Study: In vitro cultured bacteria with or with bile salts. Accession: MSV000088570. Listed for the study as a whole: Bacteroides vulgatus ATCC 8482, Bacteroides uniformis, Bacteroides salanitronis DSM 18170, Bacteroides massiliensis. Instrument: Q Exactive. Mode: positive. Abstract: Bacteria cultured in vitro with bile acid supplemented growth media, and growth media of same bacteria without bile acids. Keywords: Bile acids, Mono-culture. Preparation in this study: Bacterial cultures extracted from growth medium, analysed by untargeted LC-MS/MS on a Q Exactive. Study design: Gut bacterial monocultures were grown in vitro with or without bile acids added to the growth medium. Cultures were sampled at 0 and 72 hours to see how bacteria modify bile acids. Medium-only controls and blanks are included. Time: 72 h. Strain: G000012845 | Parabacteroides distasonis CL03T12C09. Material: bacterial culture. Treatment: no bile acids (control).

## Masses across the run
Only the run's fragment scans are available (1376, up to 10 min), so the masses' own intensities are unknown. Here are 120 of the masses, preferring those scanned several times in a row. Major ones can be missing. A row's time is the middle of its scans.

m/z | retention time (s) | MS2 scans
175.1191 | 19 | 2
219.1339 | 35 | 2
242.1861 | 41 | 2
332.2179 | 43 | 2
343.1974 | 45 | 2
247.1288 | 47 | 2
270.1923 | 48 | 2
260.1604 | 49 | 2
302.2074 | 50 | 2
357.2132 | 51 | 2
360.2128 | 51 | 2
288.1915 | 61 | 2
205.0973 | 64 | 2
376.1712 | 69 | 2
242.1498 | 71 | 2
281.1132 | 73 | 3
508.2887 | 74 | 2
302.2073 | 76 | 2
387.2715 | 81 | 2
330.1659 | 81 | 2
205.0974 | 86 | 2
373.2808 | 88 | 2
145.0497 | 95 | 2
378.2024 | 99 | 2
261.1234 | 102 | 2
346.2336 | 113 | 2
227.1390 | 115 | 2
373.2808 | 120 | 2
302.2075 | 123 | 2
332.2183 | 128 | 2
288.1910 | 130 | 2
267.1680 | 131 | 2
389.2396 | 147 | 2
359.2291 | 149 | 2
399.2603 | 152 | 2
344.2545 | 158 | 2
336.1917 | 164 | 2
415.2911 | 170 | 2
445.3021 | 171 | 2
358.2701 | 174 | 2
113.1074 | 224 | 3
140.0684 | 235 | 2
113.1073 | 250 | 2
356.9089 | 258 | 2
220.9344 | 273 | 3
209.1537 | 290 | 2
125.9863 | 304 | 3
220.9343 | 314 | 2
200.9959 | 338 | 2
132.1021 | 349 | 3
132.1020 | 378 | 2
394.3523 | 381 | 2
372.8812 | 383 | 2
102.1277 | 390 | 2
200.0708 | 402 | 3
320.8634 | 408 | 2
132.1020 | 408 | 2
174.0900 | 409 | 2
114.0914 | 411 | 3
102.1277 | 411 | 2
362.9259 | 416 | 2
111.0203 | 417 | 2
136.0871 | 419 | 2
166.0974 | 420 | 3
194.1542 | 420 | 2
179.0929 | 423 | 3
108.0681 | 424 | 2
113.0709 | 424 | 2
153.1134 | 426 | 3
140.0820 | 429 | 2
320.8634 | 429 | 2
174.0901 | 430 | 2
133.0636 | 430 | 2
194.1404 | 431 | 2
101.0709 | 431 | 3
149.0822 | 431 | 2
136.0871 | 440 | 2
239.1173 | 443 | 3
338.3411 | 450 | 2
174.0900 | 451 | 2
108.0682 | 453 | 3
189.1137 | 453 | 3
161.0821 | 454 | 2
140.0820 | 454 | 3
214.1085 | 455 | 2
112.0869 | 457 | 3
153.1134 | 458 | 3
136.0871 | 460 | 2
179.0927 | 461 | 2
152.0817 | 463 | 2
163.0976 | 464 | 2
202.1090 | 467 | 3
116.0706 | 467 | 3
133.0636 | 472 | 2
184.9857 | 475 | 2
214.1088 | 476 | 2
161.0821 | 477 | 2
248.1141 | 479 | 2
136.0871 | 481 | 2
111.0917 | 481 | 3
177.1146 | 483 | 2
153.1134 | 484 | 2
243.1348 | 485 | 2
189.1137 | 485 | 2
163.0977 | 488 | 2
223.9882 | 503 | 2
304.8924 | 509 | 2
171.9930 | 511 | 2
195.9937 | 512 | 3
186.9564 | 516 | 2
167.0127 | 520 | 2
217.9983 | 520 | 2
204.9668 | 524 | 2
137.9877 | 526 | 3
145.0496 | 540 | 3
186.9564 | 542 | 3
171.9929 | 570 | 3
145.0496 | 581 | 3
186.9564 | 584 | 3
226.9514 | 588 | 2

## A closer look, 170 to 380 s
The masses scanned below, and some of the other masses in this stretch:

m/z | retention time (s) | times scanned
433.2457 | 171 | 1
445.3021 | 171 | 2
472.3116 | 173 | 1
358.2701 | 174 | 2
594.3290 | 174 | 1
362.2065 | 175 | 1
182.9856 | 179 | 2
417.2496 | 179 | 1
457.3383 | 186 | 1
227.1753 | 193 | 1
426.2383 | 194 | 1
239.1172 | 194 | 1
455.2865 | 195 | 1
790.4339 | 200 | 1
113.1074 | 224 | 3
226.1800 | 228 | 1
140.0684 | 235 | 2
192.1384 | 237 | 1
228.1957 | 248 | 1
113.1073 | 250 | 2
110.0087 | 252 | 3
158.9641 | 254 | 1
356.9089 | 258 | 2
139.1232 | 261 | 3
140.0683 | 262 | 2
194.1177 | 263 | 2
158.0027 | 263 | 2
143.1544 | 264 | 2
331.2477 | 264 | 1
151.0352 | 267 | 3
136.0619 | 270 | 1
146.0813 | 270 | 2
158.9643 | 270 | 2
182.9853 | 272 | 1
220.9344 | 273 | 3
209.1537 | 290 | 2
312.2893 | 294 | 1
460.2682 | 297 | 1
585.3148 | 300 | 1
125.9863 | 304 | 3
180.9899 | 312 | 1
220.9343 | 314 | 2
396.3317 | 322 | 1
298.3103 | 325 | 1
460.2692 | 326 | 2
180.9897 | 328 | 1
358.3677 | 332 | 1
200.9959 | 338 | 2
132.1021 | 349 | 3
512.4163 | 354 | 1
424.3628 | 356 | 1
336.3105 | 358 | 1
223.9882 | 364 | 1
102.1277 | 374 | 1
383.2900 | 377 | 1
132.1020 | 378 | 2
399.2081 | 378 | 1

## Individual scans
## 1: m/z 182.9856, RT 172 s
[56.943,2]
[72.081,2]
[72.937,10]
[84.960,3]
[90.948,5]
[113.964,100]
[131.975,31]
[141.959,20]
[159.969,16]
Likely inorganic or metal-containing ion. (p = 0.80)

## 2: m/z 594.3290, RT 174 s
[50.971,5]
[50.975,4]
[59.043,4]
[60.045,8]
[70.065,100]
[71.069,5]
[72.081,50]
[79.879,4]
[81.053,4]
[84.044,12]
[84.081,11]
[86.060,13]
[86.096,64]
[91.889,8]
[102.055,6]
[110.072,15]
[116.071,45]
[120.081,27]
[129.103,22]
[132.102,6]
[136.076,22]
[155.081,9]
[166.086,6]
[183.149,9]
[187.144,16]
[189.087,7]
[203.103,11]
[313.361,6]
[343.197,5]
Best ion formula, uncertain: C32H44N5O6+. This spectrum alone may not be enough to confirm it. (p = 0.64)

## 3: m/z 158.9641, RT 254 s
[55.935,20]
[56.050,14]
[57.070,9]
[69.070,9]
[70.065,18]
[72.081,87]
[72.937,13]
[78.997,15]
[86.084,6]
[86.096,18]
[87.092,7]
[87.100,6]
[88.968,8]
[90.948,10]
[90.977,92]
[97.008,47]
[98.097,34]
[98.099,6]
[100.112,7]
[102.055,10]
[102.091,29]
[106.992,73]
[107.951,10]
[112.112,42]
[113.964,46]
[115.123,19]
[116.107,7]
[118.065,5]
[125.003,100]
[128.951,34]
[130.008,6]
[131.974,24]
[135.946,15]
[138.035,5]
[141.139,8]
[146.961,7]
Neutral losses: HPO3 to 78.997. No confident formula. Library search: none.

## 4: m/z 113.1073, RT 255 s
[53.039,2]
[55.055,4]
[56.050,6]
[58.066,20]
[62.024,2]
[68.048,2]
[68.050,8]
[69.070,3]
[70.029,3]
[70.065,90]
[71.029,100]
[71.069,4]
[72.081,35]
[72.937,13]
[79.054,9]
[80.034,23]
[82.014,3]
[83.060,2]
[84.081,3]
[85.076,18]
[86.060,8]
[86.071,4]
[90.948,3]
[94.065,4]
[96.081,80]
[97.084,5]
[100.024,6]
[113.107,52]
Neutral losses: NH3 to 96.081, C2H4 to 85.076. Ion formula C6H13N2+; adduct and structure open. (p = 1.00)

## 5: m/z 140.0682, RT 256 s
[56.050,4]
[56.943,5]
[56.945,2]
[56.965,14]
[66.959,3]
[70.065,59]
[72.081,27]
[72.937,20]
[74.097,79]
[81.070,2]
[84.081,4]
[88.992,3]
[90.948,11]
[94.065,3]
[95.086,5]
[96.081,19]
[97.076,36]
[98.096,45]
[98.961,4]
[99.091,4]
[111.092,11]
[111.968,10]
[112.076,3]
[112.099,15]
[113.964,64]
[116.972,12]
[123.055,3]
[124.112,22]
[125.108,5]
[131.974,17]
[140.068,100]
Small ions: 84.081 C5H10N+, 72.081 C4H10N+, 70.065 C4H8N+. No confident formula. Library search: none.

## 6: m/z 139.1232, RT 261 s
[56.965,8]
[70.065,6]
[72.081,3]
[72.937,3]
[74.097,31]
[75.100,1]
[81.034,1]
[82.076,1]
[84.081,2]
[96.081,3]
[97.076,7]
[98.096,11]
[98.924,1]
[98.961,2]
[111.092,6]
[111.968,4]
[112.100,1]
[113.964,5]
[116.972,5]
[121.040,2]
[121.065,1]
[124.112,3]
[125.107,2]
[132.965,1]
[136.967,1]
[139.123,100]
Neutral losses: C2H4 to 111.092, C3H6 to 97.076. Best ion formula, uncertain: C8H15N2+. This spectrum alone may not be enough to confirm it. (p = 0.73)

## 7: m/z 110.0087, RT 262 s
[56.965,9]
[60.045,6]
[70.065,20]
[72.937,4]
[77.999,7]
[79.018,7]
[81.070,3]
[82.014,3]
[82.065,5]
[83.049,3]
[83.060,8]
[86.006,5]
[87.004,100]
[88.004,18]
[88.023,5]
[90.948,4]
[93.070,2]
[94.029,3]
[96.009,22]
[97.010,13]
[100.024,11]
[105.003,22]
Probably not a sample metabolite as such: magnesium adduct ion, MgC3H4NO2+. (p = 0.94)

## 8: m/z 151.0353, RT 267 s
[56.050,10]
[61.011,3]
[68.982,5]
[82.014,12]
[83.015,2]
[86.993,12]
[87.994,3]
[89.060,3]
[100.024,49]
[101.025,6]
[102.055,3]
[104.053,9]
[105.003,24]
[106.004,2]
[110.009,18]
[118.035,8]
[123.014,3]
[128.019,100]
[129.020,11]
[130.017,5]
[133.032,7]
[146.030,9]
Probably not a sample metabolite as such: magnesium adduct ion, MgC5H7N2O2+. (p = 0.79)

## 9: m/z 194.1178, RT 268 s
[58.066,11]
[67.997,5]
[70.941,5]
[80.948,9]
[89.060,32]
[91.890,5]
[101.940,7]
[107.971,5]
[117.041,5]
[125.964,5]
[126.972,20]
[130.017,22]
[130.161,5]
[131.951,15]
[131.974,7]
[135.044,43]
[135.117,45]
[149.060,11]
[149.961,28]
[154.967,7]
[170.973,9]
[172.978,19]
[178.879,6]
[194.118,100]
Neutral losses: C2H7N to 149.060, C3H9N to 135.044. Ion formula C11H16NO2+; adduct and structure open. A better scan would help confirm this.

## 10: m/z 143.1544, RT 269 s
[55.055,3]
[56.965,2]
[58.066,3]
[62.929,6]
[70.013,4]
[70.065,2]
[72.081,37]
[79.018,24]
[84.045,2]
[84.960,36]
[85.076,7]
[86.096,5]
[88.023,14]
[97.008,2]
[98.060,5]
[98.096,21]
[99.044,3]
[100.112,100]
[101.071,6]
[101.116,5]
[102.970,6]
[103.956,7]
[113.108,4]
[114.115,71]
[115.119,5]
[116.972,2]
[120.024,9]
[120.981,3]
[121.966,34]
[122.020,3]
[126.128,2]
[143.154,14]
Neutral losses: C2H7N to 98.096. C8H19N2+; most likely C8H18N2 as [M+H]+. No structure assigned. (p = 0.73)

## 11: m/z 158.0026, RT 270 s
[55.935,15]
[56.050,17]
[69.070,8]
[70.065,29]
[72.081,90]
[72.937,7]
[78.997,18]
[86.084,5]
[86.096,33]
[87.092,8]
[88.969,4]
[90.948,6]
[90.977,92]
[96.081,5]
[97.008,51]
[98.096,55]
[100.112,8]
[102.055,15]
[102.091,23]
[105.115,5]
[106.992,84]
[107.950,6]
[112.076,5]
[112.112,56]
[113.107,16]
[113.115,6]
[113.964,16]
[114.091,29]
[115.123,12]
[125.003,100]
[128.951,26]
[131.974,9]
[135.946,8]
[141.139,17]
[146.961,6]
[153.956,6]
No confident formula. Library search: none.

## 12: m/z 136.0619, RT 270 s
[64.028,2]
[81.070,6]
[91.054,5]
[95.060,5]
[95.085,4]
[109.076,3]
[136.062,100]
Best ion formula, uncertain: C5H6N5+.

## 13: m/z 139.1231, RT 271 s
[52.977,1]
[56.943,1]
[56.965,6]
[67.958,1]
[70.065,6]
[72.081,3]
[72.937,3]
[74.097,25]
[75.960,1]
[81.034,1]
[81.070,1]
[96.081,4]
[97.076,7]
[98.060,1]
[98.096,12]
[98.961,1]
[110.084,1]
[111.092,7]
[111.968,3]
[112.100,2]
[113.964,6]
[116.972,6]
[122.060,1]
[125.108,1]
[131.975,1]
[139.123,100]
Neutral losses: C2H4 to 111.092, C3H6 to 97.076. Best ion formula, uncertain: C8H15N2+. This spectrum alone may not be enough to confirm it. (p = 0.73)

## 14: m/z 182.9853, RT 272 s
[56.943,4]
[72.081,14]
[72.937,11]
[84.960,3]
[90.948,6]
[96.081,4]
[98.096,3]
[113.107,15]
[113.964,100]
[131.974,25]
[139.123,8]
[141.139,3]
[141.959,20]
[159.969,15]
Likely inorganic or metal-containing ion. (p = 0.80)

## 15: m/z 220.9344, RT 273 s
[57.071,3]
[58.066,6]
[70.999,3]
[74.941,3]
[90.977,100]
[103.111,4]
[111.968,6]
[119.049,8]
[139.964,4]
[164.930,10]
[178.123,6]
Likely inorganic or metal-containing ion. (p = 0.80)

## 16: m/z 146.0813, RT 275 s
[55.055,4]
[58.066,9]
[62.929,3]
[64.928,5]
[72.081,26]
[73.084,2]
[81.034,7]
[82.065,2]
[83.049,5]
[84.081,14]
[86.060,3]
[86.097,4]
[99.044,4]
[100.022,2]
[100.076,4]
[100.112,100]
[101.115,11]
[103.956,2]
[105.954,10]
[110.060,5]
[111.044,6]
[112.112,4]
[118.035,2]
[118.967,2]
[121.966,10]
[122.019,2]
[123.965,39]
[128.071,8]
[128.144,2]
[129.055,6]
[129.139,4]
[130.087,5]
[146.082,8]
Neutral losses: C2H2O3 to 72.081. Best ion formula, uncertain: C6H12NO3+. Some main peaks are unassigned, so the spectrum may be mixed.

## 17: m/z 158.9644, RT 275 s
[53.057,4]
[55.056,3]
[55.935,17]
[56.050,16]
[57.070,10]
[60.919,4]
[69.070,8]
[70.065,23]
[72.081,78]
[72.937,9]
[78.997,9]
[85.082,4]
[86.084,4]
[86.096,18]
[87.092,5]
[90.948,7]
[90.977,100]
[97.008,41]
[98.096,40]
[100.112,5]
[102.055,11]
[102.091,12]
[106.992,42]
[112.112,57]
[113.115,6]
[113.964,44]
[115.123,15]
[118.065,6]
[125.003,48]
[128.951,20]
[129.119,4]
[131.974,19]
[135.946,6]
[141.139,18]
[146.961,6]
No confident formula. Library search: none.

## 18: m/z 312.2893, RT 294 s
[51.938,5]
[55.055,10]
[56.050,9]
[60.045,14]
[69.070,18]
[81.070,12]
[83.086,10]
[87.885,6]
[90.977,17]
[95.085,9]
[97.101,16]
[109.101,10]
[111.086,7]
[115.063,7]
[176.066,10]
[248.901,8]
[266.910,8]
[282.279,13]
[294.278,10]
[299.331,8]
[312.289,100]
Neutral losses: H2O to 294.278, CH2O to 282.279. C19H38NO2+; most likely C19H37NO2 as [M+H]+. No structure assigned. (p = 0.85)

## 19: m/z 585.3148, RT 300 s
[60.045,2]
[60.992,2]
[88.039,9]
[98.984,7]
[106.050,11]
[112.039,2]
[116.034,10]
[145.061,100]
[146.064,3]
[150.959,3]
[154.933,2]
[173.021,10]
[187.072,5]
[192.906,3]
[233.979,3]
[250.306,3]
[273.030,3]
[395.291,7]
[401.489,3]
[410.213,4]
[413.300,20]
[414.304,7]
C25H50N2O11P+; most likely C25H49N2O11P as [M+H]+. No structure assigned. (p = 0.72). Class: Carboxylic acids and derivatives.
Ranked candidates for C25H49N2O11P [M+H]+:
CC(C)CCCCCCCCCCCC(O)CC(=O)NCC(=O)NC(COP(=O)(O)OCC(O)CO)C(=O)O (in silico) (15%)
none of these (85%)

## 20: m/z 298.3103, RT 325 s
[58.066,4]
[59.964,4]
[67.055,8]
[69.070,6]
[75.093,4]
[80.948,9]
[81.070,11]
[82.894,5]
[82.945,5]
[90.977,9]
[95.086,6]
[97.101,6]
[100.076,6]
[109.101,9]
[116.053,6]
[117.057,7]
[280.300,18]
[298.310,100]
Neutral losses: H2O to 280.300. C19H40NO+; most likely C19H39NO as [M+H]+. No structure assigned. (p = 0.80)

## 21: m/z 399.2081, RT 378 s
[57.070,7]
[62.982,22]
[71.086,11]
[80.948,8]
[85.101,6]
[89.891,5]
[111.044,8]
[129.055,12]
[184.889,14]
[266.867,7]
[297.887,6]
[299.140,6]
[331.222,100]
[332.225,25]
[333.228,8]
Small ions: 129.055 C6H9O3+, 111.044 C6H7O2+, 85.101 C6H13+, 71.086 C5H11+, 57.070 C4H9+. No confident formula. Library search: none.

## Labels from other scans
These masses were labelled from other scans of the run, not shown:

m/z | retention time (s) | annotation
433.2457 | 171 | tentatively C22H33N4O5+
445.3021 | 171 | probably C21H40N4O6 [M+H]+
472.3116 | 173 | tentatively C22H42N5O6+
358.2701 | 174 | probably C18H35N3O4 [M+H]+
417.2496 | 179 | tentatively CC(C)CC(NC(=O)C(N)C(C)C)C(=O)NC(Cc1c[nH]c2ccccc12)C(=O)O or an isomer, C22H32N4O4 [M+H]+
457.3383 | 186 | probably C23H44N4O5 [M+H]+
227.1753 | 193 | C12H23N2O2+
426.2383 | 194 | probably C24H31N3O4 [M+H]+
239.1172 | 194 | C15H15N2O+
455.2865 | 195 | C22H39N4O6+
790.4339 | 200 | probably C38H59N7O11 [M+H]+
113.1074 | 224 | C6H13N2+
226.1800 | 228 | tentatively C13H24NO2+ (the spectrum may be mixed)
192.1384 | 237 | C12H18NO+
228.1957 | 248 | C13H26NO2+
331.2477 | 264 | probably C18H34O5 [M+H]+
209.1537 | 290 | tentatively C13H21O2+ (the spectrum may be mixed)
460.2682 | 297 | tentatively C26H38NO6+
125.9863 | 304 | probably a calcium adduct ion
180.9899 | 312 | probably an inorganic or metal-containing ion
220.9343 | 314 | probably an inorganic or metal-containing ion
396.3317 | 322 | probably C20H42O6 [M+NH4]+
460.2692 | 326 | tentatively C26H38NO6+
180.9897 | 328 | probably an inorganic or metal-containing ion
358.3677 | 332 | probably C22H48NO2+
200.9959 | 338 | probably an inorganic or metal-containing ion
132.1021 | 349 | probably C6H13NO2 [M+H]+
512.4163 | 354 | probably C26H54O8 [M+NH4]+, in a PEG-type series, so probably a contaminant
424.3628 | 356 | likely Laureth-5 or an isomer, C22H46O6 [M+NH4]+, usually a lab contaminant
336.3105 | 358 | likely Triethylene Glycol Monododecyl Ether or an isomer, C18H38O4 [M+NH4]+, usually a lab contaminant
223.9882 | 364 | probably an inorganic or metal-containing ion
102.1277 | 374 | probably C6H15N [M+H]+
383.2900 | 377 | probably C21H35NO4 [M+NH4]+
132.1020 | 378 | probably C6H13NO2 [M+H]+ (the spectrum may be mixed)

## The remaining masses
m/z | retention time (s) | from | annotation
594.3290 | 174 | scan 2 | tentatively C32H44N5O6+
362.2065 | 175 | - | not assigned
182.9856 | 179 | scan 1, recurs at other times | probably an inorganic or metal-containing ion (perhaps background, or a peak's tail)
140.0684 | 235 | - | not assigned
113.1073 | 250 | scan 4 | C6H13N2+
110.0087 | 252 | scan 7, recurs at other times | probably a magnesium adduct ion (perhaps background, or a peak's tail)
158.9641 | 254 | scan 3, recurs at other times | not assigned (perhaps background, or a peak's tail)
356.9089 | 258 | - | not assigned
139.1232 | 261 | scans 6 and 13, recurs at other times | tentatively C8H15N2+ (perhaps background, or a peak's tail)
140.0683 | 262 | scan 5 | not assigned
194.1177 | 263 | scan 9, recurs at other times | probably C11H16NO2+ (perhaps background, or a peak's tail)
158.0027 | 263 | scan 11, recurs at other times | not assigned (perhaps background, or a peak's tail)
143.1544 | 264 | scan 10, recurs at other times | probably C8H18N2 [M+H]+ (perhaps background, or a peak's tail)
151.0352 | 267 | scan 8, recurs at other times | probably a magnesium adduct ion (perhaps background, or a peak's tail)
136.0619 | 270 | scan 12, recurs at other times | tentatively C5H6N5+ (perhaps background, or a peak's tail)
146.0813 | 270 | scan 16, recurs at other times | tentatively C6H12NO3+ (the spectrum may be mixed) (perhaps background, or a peak's tail)
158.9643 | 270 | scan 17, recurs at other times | not assigned (perhaps background, or a peak's tail)
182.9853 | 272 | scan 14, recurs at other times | probably an inorganic or metal-containing ion (perhaps background, or a peak's tail)
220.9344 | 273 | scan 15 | probably an inorganic or metal-containing ion
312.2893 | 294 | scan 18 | probably C19H37NO2 [M+H]+
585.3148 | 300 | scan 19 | probably C25H49N2O11P [M+H]+
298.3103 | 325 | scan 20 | probably C19H39NO [M+H]+
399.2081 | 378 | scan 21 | not assigned